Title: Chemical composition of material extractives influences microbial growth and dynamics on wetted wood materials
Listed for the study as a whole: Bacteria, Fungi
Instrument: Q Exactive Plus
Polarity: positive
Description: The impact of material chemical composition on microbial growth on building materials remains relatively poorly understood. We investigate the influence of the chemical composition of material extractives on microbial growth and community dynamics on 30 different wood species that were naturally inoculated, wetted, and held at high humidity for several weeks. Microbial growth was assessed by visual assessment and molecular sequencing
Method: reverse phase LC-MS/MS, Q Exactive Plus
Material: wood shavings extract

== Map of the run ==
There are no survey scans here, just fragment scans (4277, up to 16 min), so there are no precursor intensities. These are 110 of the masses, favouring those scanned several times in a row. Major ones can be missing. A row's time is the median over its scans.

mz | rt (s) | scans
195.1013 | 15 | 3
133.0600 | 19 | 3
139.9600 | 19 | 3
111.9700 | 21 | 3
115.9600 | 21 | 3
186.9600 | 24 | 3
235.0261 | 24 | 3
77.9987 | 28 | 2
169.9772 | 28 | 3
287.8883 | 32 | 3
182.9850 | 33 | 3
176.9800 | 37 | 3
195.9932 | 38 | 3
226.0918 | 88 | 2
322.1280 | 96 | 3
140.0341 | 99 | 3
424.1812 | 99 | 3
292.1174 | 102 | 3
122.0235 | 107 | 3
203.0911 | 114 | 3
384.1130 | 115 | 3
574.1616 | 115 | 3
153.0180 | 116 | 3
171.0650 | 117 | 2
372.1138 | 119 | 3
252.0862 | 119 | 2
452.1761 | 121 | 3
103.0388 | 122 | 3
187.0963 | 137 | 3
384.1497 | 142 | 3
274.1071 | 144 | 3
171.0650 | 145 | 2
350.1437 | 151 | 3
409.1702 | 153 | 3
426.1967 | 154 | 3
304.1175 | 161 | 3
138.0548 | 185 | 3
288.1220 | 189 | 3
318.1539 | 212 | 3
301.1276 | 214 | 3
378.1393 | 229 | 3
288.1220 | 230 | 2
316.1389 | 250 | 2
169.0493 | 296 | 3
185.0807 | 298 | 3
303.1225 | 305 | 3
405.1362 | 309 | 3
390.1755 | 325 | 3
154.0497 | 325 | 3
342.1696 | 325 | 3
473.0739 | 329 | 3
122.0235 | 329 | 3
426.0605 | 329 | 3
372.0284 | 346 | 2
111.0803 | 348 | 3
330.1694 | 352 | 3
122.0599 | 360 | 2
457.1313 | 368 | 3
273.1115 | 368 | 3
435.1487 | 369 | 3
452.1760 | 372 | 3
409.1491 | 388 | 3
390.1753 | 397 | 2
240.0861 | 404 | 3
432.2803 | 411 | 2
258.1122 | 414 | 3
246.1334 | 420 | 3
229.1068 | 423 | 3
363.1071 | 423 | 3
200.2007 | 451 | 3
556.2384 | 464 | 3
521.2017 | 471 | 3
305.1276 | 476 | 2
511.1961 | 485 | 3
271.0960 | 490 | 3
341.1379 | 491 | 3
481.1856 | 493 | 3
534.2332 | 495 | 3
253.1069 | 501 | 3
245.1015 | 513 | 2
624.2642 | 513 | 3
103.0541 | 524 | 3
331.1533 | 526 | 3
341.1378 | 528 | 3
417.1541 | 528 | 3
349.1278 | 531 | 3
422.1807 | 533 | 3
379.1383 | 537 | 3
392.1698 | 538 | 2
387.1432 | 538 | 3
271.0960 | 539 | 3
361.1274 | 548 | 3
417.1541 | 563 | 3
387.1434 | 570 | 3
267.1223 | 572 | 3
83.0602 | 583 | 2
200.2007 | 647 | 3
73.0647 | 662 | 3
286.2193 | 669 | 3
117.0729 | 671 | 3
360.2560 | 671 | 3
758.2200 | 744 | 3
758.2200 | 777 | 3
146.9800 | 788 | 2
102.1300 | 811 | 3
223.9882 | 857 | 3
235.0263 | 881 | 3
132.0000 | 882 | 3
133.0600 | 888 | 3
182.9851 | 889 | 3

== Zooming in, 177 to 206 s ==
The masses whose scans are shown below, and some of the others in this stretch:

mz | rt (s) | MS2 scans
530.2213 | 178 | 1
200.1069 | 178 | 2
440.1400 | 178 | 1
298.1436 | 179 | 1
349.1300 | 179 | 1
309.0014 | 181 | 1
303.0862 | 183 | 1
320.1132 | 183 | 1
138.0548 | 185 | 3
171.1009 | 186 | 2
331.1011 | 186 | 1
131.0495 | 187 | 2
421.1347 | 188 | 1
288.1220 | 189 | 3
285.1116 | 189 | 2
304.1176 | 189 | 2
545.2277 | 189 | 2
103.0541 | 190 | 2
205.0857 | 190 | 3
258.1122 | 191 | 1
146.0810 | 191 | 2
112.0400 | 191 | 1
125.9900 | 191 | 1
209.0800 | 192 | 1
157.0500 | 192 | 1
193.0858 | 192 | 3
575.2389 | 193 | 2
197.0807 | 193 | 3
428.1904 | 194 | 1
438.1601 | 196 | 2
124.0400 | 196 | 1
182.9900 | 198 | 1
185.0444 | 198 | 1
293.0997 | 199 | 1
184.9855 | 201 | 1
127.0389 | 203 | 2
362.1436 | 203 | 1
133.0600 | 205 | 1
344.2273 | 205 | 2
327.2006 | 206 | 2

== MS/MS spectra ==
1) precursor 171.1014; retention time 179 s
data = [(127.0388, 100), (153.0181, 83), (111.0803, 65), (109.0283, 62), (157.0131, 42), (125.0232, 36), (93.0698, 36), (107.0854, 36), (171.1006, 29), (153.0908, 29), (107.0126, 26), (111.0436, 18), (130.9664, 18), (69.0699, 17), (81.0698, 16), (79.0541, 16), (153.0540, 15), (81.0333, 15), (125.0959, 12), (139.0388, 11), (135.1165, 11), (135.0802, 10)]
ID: Likely formula C9H14O3 ([M+H]+, ion C9H15O3+). (p = 0.83).
Peak formulas, by exact mass:
  m/z 69.0699 C5H9+ loss of C4H6O3
  m/z 79.0541 C6H7+ loss of C3H8O3
  m/z 81.0333 C5H5O+ loss of C4H10O2
  m/z 81.0698 C6H9+ loss of C3H6O3
  m/z 93.0698 C7H9+ loss of C2H6O3
  m/z 107.0854 C8H11+ loss of CH2O2 + H2O
  m/z 109.0283 C6H5O2+
  m/z 111.0436 C6H7O2+ loss of C3H8O
  m/z 111.0803 C7H11O+ loss of C2H4O2
  m/z 125.0959 C8H13O+ loss of CH2O2
  m/z 127.0388 C6H7O3+ loss of C3H8
  m/z 135.0802 C9H11O+ loss of 2 H2O
  m/z 153.0908 C9H13O2+ loss of H2O
  m/z 171.1006 C9H15O3+ precursor

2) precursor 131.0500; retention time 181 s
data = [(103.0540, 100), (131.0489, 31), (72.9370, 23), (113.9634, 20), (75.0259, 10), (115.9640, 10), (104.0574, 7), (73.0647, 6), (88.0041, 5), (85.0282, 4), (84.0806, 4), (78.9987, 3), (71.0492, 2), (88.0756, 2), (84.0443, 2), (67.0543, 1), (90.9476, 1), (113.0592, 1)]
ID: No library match. No formula scored well. Precursor loses CO to 103.0540. Fragments with one fitting formula: 103.0540 C8H7+.

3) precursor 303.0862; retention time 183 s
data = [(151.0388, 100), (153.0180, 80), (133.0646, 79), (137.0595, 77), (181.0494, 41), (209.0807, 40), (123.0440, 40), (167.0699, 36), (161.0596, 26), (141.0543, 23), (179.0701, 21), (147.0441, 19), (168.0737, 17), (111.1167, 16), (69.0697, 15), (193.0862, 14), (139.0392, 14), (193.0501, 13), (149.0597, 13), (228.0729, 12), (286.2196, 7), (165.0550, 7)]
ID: Likely formula C16H14O6 ([M+H]+, ion C16H15O6+). (p = 0.94).
Peak formulas, by exact mass:
  m/z 69.0697 C5H9+
  m/z 123.0440 C7H7O2+ loss of C9H8O4
  m/z 133.0646 C9H9O+ loss of C7H6O5
  m/z 137.0595 C8H9O2+ loss of C8H6O4
  m/z 139.0392 C7H7O3+ loss of C9H8O3
  m/z 141.0543 C7H9O3+ loss of C9H6O3
  m/z 147.0441 C9H7O2+ loss of C7H8O4
  m/z 149.0597 C9H9O2+ loss of C7H6O4
  m/z 151.0388 C8H7O3+ loss of C8H8O3
  m/z 153.0180 C7H5O4+ loss of C9H10O2
  m/z 161.0596 C10H9O2+ loss of C6H6O4
  m/z 165.0550 C9H9O3+ loss of C7H6O3
  m/z 167.0699 C9H11O3+ loss of C7H4O3
  m/z 179.0701 C10H11O3+ loss of C6H4O3
  m/z 181.0494 C9H9O4+ loss of C7H6O2
  m/z 193.0501 C10H9O4+ loss of C6H6O2

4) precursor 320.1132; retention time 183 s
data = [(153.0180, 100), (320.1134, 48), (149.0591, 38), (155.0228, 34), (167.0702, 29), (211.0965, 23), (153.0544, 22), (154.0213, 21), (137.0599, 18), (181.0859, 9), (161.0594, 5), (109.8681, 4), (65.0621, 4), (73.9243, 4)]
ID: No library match. No formula scored well. Fragments with one fitting formula: 167.0702 C9H11O3+, 153.0544 C8H9O3+, 137.0599 C8H9O2+.

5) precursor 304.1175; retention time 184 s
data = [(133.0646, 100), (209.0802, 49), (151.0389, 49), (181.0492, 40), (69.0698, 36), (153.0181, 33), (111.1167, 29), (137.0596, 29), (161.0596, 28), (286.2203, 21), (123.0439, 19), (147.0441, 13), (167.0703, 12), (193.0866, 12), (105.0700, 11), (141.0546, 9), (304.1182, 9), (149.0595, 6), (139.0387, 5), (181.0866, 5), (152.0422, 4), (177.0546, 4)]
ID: Best ion formula, uncertain: C16H18NO5+. (p = 0.60).
Peak formulas, by exact mass:
  m/z 69.0698 C5H9+
  m/z 105.0700 C8H9+ loss of C8H9NO5
  m/z 123.0439 C7H7O2+ loss of C9H11NO3
  m/z 133.0646 C9H9O+ loss of C7H9NO4
  m/z 137.0596 C8H9O2+ loss of C8H9NO3
  m/z 139.0387 C7H7O3+ loss of C9H11NO2
  m/z 141.0546 C7H9O3+ loss of C9H9NO2
  m/z 147.0441 C9H7O2+ loss of C7H11NO3
  m/z 149.0595 C9H9O2+ loss of C7H9NO3
  m/z 151.0389 C8H7O3+ loss of C8H11NO2
  m/z 153.0181 C7H5O4+ loss of C9H13NO
  m/z 161.0596 C10H9O2+ loss of C6H9NO3
  m/z 167.0703 C9H11O3+ loss of C7H7NO2
  m/z 177.0546 C10H9O3+ loss of C6H9NO2
  m/z 181.0492 C9H9O4+ loss of C7H9NO
  m/z 181.0866 C10H13O3+ loss of C6H5NO2
  m/z 193.0866 C11H13O3+ loss of C5H5NO2
  m/z 209.0802 C11H13O4+ loss of C5H5NO
  m/z 304.1182 C16H18NO5+ precursor

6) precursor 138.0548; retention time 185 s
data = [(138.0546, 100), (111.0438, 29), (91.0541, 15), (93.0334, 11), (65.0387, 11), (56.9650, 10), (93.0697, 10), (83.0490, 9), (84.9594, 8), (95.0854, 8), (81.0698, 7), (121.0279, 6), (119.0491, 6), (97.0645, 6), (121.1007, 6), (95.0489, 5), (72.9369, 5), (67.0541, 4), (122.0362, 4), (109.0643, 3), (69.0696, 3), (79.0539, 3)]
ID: Ion formula C7H8NO2+; adduct and structure open.

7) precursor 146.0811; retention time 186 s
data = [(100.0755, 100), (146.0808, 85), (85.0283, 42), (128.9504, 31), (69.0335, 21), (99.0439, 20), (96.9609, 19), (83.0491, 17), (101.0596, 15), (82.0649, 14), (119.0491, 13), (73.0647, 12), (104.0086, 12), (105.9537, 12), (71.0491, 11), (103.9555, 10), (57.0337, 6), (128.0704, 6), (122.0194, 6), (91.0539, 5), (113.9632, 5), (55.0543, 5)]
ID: Likely formula C6H11NO3 ([M+H]+, ion C6H12NO3+). (p = 0.91). Class: Carboxylic acids and derivatives.
Peak formulas, by exact mass:
  m/z 55.0543 C4H7+ loss of C2H5NO3
  m/z 57.0337 C3H5O+ loss of C3H7NO2
  m/z 69.0335 C4H5O+ loss of C2H7NO2
  m/z 71.0491 C4H7O+ loss of C2H5NO2
  m/z 73.0647 C4H9O+ loss of C2H3NO2
  m/z 82.0649 C5H8N+ loss of CH2O2 + H2O
  m/z 83.0491 C5H7O+ loss of CH5NO2
  m/z 85.0283 C4H5O2+ loss of C2H7NO
  m/z 99.0439 C5H7O2+ loss of CH5NO
  m/z 100.0755 C5H10NO+ loss of CH2O2
  m/z 101.0596 C5H9O2+ loss of CH3NO
  m/z 128.0704 C6H10NO2+ loss of H2O
  m/z 146.0808 C6H12NO3+ precursor

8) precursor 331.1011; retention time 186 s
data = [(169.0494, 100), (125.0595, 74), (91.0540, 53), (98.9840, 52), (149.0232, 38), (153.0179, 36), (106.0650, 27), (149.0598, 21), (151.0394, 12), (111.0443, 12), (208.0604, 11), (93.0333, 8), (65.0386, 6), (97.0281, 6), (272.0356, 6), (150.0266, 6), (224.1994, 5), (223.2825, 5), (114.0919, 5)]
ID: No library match. Tentative formulas, best first: C13H16N4NaO5+, score 0.08. Precursor loses C6H10O5 to 169.0494. Fragments with one fitting formula: 169.0494 C8H9O4+, 125.0595 C7H9O2+, 111.0443 C6H7O2+, 106.0650 C7H8N+, 97.0281 C5H5O2+, 93.0333 C6H5O+, 91.0540 C7H7+, 65.0386 C5H5+.

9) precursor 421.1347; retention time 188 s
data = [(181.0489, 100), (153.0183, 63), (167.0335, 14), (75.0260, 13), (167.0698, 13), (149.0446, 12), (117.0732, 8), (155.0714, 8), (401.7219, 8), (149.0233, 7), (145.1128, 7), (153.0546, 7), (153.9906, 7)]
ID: Likely formula C17H24O12 ([M+H]+, ion C17H25O12+). (p = 0.72).
Peak formulas, by exact mass:
  m/z 149.0233 C8H5O3+
  m/z 149.0446 C5H9O5+
  m/z 153.0183 C7H5O4+
  m/z 153.0546 C8H9O3+
  m/z 167.0335 C8H7O4+
  m/z 167.0698 C9H11O3+
  m/z 181.0489 C9H9O4+
Candidates for C17H24O12 [M+H]+, with the chance of each:
  COC(=O)C1=COC(OC2OC(CO)C(O)C(O)C2O)C(=CCO)C1C(=O)OC 0.05
  COC(=O)C1=COC(OC2OC(CO)C(O)C(O)C2O)C(C2CO2)C1CC(=O)O 0.05
  other 0.90

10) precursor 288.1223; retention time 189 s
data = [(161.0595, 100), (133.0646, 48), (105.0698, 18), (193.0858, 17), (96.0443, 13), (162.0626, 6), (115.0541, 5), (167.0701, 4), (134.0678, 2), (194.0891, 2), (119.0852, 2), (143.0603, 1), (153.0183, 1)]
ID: Best ion formula, uncertain: C16H18NO4+. (p = 0.51).
Peak formulas, by exact mass:
  m/z 96.0443 C5H6NO+ loss of C11H12O3
  m/z 105.0698 C8H9+ loss of C8H9NO4
  m/z 115.0541 C9H7+ loss of C7H11NO4
  m/z 133.0646 C9H9O+ loss of C7H9NO3
  m/z 161.0595 C10H9O2+ loss of C6H9NO2
  m/z 193.0858 C11H13O3+ loss of C5H5NO

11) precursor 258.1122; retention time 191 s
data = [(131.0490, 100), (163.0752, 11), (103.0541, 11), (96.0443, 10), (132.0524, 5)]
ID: Best ion formula, uncertain: C15H16NO3+. (p = 0.89).
Peak formulas, by exact mass:
  m/z 96.0443 C5H6NO+ loss of C10H10O2
  m/z 103.0541 C8H7+ loss of C7H9NO3
  m/z 131.0490 C9H7O+ loss of C6H9NO2
  m/z 163.0752 C10H11O2+ loss of C5H5NO

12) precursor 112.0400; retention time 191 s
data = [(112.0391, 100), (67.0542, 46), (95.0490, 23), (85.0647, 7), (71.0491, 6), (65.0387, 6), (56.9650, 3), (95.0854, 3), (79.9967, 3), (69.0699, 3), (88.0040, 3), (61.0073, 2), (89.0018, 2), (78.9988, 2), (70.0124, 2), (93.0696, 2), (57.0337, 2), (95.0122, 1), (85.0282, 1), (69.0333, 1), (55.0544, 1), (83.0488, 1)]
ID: Best ion formula, uncertain: C5H6NO2+.

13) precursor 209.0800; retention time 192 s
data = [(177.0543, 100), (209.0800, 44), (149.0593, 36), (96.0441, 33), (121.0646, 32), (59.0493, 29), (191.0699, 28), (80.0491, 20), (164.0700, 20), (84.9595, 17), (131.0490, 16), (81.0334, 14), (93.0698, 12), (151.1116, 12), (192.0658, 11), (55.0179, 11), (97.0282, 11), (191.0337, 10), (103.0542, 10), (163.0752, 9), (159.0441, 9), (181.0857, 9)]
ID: Sinapaldehyde, COc1cc(C=CC=O)cc(OC)c1O or a close isomer (C11H12O4, [M+H]+). (p = 0.93).
Peak formulas, by exact mass:
  m/z 55.0179 C3H3O+ loss of C8H10O3
  m/z 59.0493 C3H7O+ loss of C8H6O3
  m/z 81.0334 C5H5O+ loss of C6H8O3
  m/z 93.0698 C7H9+ loss of C4H4O4
  m/z 97.0282 C5H5O2+ loss of C6H8O2
  m/z 103.0542 C8H7+ loss of C3H6O4
  m/z 121.0646 C8H9O+ loss of C3H4O3
  m/z 131.0490 C9H7O+ loss of C2H6O3
  m/z 149.0593 C9H9O2+ loss of C2H4O2
  m/z 159.0441 C10H7O2+
  m/z 163.0752 C10H11O2+ loss of CH2O2
  m/z 177.0543 C10H9O3+ loss of CH4O
  m/z 181.0857 C10H13O3+ loss of CO
  m/z 191.0699 C11H11O3+ loss of H2O
  m/z 209.0800 C11H13O4+ precursor
Candidates for C11H12O4 [M+H]+, with the chance of each:
  Sinapaldehyde, COc1cc(C=CC=O)cc(OC)c1O 0.37
  other 0.63

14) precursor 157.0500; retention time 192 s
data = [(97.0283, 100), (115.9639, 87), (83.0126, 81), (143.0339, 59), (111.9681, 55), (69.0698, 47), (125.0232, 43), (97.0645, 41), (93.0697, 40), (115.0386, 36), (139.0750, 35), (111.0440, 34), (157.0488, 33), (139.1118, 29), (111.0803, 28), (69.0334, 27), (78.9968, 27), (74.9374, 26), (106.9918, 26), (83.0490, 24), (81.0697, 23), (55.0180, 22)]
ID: Likely formula C7H8O4 ([M+H]+, ion C7H9O4+). (p = 0.93).
Peak formulas, by exact mass:
  m/z 55.0180 C3H3O+ loss of C4H6O3
  m/z 69.0334 C4H5O+ loss of C3H4O3
  m/z 69.0698 C5H9+ loss of C2O4
  m/z 83.0126 C4H3O2+ loss of C3H6O2
  m/z 83.0490 C5H7O+ loss of C2H2O3
  m/z 97.0283 C5H5O2+ loss of C2H4O2
  m/z 111.0440 C6H7O2+ loss of CH2O2
  m/z 115.0386 C5H7O3+ loss of C2H2O
  m/z 125.0232 C6H5O3+ loss of CH4O
  m/z 143.0339 C6H7O4+ loss of CH2
  m/z 157.0488 C7H9O4+ precursor

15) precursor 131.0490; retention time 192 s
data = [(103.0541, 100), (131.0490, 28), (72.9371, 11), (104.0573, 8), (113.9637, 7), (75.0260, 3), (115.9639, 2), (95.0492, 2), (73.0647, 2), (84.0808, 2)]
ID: Ion formula C9H7O+; adduct and structure open. Possibly formed in the source. (p = 0.99).
Peak formulas, by exact mass:
  m/z 103.0541 C8H7+ loss of CO
  m/z 131.0490 C9H7O+ precursor

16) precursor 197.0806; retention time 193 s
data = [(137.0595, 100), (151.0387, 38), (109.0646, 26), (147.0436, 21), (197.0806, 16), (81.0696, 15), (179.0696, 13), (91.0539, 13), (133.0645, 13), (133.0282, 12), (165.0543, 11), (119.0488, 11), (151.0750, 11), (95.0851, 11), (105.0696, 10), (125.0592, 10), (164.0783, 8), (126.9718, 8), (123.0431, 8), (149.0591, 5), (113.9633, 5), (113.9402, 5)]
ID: Ion formula C10H13O4+; adduct and structure open. (p = 1.00).
Peak formulas, by exact mass:
  m/z 81.0696 C6H9+ loss of C4H4O4
  m/z 91.0539 C7H7+ loss of C3H6O4
  m/z 95.0851 C7H11+ loss of C3H2O4
  m/z 105.0696 C8H9+ loss of C2H4O4
  m/z 109.0646 C7H9O+ loss of C3H4O3
  m/z 119.0488 C8H7O+ loss of C2H6O3
  m/z 123.0431 C7H7O2+ loss of C3H6O2
  m/z 125.0592 C7H9O2+ loss of C3H4O2
  m/z 133.0282 C8H5O2+
  m/z 133.0645 C9H9O+ loss of CH2O2 + H2O
  m/z 137.0595 C8H9O2+ loss of C2H4O2
  m/z 147.0436 C9H7O2+
  m/z 149.0591 C9H9O2+ loss of CH4O2
  m/z 151.0387 C8H7O3+ loss of C2H6O
  m/z 151.0750 C9H11O2+ loss of CH2O2
  m/z 165.0543 C9H9O3+ loss of CH4O
  m/z 179.0696 C10H11O3+ loss of H2O
  m/z 197.0806 C10H13O4+ precursor

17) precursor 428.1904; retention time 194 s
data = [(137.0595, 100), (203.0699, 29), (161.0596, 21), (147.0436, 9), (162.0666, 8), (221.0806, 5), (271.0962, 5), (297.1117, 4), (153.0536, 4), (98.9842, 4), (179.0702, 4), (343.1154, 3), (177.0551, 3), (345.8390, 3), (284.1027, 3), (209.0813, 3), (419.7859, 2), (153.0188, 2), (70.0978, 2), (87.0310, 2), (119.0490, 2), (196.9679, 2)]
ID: Likely formula C20H26O9 ([M+NH4]+, ion C20H30NO9+). (p = 0.97).
Peak formulas, by exact mass:
  m/z 137.0595 C8H9O2+
  m/z 147.0436 C9H7O2+
  m/z 153.0536 C8H9O3+
  m/z 161.0596 C10H9O2+
  m/z 203.0699 C12H11O3+
  m/z 221.0806 C12H13O4+
  m/z 297.1117 C18H17O4+
Candidates for C20H26O9 [M+NH4]+, with the chance of each:
  COc1cc(C(O)C(CO)Oc2ccc(C(O)C(O)CO)cc2OC)ccc1O 0.49
  other 0.51

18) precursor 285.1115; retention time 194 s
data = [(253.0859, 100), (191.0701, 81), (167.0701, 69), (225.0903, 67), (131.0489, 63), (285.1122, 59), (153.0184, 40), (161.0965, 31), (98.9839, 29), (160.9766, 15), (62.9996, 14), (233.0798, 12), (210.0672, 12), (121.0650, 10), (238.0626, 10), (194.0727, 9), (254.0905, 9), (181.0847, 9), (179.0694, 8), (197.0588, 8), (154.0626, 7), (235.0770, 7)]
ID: Ion formula C17H17O4+; adduct and structure open. (p = 1.00).
Peak formulas, by exact mass:
  m/z 121.0650 C8H9O+ loss of C9H8O3
  m/z 131.0489 C9H7O+ loss of C8H10O3
  m/z 153.0184 C7H5O4+ loss of C10H12
  m/z 161.0965 C11H13O+ loss of C6H4O3
  m/z 167.0701 C9H11O3+ loss of C8H6O
  m/z 179.0694 C10H11O3+ loss of C7H6O
  m/z 181.0847 C10H13O3+ loss of C7H4O
  m/z 191.0701 C11H11O3+ loss of C6H6O
  m/z 197.0588 C13H9O2+ loss of C4H8O2
  m/z 210.0672 C14H10O2+•
  m/z 225.0903 C15H13O2+ loss of C2H4O2
  m/z 233.0798 C13H13O4+ loss of C4H4
  m/z 253.0859 C16H13O3+ loss of CH4O
  m/z 285.1122 C17H17O4+ precursor

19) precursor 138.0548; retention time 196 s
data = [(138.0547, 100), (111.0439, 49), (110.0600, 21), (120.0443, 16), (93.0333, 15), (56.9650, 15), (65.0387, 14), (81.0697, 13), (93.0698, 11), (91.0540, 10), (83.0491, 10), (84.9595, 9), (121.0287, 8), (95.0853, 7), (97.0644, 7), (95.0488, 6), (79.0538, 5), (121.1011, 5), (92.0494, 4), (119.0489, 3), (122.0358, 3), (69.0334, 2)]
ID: Ion formula C7H8NO2+; adduct and structure open. (p = 0.99).
Peak formulas, by exact mass:
  m/z 65.0387 C5H5+ loss of C2H3NO2
  m/z 69.0334 C4H5O+ loss of C3H3NO
  m/z 79.0538 C6H7+ loss of CHNO2
  m/z 83.0491 C5H7O+ loss of C2HNO
  m/z 92.0494 C6H6N+ loss of CH2O2
  m/z 93.0333 C6H5O+ loss of CH3NO
  m/z 95.0488 C6H7O+ loss of HNCO
  m/z 110.0600 C6H8NO+ loss of CO
  m/z 111.0439 C6H7O2+ loss of HCN
  m/z 120.0443 C7H6NO+ loss of H2O
  m/z 121.0287 C7H5O2+ loss of NH3
  m/z 138.0547 C7H8NO2+ precursor

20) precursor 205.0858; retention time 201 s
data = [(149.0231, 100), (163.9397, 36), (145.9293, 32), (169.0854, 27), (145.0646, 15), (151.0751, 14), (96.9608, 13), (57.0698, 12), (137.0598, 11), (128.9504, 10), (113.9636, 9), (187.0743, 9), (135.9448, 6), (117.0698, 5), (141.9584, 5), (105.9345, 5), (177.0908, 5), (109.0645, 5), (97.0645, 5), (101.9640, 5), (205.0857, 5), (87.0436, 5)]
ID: Ion formula C12H13O3+; adduct and structure open. Possibly formed in the source. (p = 0.97).
Peak formulas, by exact mass:
  m/z 57.0698 C4H9+ loss of C8H4O3
  m/z 87.0436 C4H7O2+ loss of C8H6O
  m/z 97.0645 C6H9O+ loss of C6H4O2
  m/z 109.0645 C7H9O+ loss of C5H4O2
  m/z 117.0698 C9H9+ loss of C3H4O3
  m/z 137.0598 C8H9O2+ loss of C4H4O
  m/z 145.0646 C10H9O+ loss of C2H4O2
  m/z 149.0231 C8H5O3+ loss of C4H8
  m/z 151.0751 C9H11O2+ loss of C3H2O
  m/z 177.0908 C11H13O2+ loss of CO
  m/z 187.0743 C12H11O2+ loss of H2O
  m/z 205.0857 C12H13O3+ precursor

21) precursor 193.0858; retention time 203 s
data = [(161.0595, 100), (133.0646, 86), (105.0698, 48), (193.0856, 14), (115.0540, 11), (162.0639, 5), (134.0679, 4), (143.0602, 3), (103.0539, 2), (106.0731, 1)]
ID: Ion formula C11H13O3+; adduct and structure open. (p = 1.00).
Peak formulas, by exact mass:
  m/z 105.0698 C8H9+ loss of C3H4O3
  m/z 115.0540 C9H7+ loss of C2H6O3
  m/z 133.0646 C9H9O+ loss of C2H4O2
  m/z 161.0595 C10H9O2+ loss of CH4O
  m/z 193.0856 C11H13O3+ precursor

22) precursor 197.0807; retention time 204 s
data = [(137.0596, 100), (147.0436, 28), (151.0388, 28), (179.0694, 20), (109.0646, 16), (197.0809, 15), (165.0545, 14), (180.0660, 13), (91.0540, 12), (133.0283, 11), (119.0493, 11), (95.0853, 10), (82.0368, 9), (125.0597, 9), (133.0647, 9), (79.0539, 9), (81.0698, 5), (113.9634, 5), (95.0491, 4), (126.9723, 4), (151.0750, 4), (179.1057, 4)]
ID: Ion formula C10H13O4+; adduct and structure open. (p = 1.00).
Peak formulas, by exact mass:
  m/z 79.0539 C6H7+ loss of C4H6O4
  m/z 81.0698 C6H9+ loss of C4H4O4
  m/z 91.0540 C7H7+ loss of C3H6O4
  m/z 95.0491 C6H7O+ loss of C4H6O3
  m/z 95.0853 C7H11+ loss of C3H2O4
  m/z 109.0646 C7H9O+ loss of C3H4O3
  m/z 119.0493 C8H7O+ loss of C2H6O3
  m/z 125.0597 C7H9O2+ loss of C3H4O2
  m/z 133.0283 C8H5O2+
  m/z 133.0647 C9H9O+ loss of CH2O2 + H2O
  m/z 137.0596 C8H9O2+ loss of C2H4O2
  m/z 147.0436 C9H7O2+
  m/z 151.0388 C8H7O3+ loss of C2H6O
  m/z 151.0750 C9H11O2+ loss of CH2O2
  m/z 165.0545 C9H9O3+ loss of CH4O
  m/z 179.0694 C10H11O3+ loss of H2O
  m/z 197.0809 C10H13O4+ precursor

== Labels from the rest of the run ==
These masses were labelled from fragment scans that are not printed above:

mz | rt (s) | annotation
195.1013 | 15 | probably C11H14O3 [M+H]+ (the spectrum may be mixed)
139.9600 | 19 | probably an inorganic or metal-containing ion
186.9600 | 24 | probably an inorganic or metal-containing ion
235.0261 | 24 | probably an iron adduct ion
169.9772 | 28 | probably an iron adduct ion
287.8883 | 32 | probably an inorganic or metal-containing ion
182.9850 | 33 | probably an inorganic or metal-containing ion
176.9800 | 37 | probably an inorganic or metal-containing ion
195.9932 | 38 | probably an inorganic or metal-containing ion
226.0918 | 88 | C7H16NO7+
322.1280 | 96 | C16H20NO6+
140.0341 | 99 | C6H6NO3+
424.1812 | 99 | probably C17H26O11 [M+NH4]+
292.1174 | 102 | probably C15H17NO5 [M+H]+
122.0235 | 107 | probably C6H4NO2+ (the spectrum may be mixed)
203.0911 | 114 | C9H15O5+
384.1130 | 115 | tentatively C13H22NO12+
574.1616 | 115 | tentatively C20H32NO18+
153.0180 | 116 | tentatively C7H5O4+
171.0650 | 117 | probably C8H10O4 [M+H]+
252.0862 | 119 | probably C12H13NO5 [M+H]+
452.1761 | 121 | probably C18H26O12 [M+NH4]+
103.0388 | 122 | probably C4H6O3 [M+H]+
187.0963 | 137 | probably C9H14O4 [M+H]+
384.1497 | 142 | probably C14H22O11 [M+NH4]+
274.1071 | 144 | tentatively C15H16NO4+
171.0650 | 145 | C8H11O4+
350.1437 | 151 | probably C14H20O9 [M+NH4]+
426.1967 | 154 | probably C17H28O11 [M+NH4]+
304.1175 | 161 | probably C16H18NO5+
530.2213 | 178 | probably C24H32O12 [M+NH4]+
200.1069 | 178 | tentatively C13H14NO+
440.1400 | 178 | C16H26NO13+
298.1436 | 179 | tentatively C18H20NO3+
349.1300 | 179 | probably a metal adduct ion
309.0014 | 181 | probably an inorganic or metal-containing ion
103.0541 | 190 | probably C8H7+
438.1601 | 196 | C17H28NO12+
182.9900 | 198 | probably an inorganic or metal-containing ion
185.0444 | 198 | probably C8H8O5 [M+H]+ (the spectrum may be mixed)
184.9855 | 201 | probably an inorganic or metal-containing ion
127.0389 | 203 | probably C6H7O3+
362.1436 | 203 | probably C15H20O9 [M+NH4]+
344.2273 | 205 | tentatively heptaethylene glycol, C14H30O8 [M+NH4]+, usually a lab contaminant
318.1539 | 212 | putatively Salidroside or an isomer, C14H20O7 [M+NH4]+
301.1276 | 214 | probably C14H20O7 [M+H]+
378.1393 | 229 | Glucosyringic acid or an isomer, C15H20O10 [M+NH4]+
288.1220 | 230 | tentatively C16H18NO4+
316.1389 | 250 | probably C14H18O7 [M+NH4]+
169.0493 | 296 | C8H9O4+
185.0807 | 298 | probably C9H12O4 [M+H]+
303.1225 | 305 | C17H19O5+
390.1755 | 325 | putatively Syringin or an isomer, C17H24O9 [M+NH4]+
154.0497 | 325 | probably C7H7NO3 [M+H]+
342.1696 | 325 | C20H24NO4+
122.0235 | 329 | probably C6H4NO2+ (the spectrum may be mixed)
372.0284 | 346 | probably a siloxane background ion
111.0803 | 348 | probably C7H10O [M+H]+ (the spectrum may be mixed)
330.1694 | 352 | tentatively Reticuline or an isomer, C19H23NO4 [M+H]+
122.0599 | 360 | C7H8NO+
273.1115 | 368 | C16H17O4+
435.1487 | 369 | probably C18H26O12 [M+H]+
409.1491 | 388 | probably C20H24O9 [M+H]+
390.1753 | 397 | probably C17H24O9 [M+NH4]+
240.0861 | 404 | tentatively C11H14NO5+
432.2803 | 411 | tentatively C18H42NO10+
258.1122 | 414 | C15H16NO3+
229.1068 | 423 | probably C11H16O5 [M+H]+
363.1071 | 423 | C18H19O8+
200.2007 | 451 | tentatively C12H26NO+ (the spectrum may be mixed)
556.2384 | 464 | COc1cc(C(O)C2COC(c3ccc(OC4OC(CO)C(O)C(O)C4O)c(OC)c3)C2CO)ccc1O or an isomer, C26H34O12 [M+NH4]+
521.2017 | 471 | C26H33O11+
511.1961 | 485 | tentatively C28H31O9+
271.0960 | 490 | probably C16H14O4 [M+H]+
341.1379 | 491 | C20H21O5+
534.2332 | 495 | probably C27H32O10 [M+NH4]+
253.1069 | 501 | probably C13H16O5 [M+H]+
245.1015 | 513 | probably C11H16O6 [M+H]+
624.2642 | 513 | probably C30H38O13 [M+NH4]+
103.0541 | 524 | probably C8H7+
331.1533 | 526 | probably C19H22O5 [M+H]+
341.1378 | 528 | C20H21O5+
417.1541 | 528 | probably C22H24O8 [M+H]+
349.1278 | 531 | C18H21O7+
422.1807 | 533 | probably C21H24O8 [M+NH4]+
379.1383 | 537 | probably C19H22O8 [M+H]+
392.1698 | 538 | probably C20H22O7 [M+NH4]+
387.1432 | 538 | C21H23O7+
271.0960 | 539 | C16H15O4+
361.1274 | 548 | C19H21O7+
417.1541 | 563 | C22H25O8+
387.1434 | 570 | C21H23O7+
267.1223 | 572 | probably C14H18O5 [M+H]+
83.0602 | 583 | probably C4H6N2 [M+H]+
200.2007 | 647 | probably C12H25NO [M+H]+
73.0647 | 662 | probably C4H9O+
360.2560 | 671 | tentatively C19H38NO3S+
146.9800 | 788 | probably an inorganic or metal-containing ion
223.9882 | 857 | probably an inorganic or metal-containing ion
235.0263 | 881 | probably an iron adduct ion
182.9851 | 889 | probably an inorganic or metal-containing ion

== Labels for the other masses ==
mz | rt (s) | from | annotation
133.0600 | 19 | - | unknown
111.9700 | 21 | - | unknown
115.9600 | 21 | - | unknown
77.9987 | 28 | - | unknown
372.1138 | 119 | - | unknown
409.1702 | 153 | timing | probably [M+H]+ of the molecule that gives 426.1967 (C17H28O11)
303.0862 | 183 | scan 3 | probably C16H14O6 [M+H]+
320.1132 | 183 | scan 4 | unknown
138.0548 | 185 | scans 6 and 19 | probably C7H8NO2+
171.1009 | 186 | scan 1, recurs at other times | probably C9H14O3 [M+H]+ (perhaps background, or a peak's tail)
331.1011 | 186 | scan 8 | unknown
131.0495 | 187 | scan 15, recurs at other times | C9H7O+ (perhaps background, or a peak's tail)
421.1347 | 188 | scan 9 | probably C17H24O12 [M+H]+
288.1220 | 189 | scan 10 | tentatively C16H18NO4+
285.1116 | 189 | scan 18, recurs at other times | C17H17O4+ (perhaps background, or a peak's tail)
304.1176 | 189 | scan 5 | tentatively C16H18NO5+
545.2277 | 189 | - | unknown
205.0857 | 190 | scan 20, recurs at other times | C12H13O3+ (perhaps background, or a peak's tail)
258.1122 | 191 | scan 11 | tentatively C15H16NO3+
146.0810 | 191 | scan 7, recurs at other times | probably C6H11NO3 [M+H]+ (perhaps background, or a peak's tail)
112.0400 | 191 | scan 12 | tentatively C5H6NO2+
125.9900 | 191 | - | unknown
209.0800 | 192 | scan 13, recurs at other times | Sinapaldehyde or an isomer, C11H12O4 [M+H]+ (perhaps background, or a peak's tail)
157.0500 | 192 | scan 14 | probably C7H8O4 [M+H]+
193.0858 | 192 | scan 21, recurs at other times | C11H13O3+ (perhaps background, or a peak's tail)
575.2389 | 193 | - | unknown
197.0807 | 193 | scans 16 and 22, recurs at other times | C10H13O4+ (perhaps background, or a peak's tail)
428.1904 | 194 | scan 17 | probably C20H26O9 [M+NH4]+
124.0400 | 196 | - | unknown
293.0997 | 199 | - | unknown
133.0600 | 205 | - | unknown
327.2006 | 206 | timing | probably [M+H]+ of the molecule that gives 344.2273 (tentatively heptaethylene glycol), usually a lab contaminant
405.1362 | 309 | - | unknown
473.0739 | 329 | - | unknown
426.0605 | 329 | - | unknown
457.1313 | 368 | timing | probably [M+Na]+ of the molecule that gives 435.1487 (C18H26O12)
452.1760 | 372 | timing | probably [M+NH4]+ of the molecule that gives 435.1487 (C18H26O12)
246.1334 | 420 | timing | probably [M+NH4]+ of the molecule that gives 229.1068 (C11H16O5)
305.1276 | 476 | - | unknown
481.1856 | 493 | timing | probably [M+H-2H2O]+ of the molecule that gives 534.2332 (C27H32O10)
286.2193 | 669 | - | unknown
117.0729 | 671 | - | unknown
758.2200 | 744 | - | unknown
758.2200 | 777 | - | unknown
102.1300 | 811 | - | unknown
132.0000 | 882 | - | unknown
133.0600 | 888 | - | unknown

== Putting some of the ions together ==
- At 154 s, 2 masses probably come from one molecule, C17H28O11: 426.1967 [M+NH4]+ and 409.1702 [M+H]+.
- At 205 s, 2 masses probably come from one molecule, tentatively heptaethylene glycol (C14H30O8), usually a lab contaminant: 344.2273 [M+NH4]+ and 327.2006 [M+H]+.
- At 369 s, 3 masses probably come from one molecule, C18H26O12: 435.1487 [M+H]+, 457.1313 [M+Na]+ and 452.1760 [M+NH4]+.
- At 423 s, 2 masses probably come from one molecule, C11H16O5: 229.1068 [M+H]+ and 246.1334 [M+NH4]+.
- At 495 s, 2 masses probably come from one molecule, C27H32O10: 534.2332 [M+NH4]+ and 481.1856 [M+H-2H2O]+.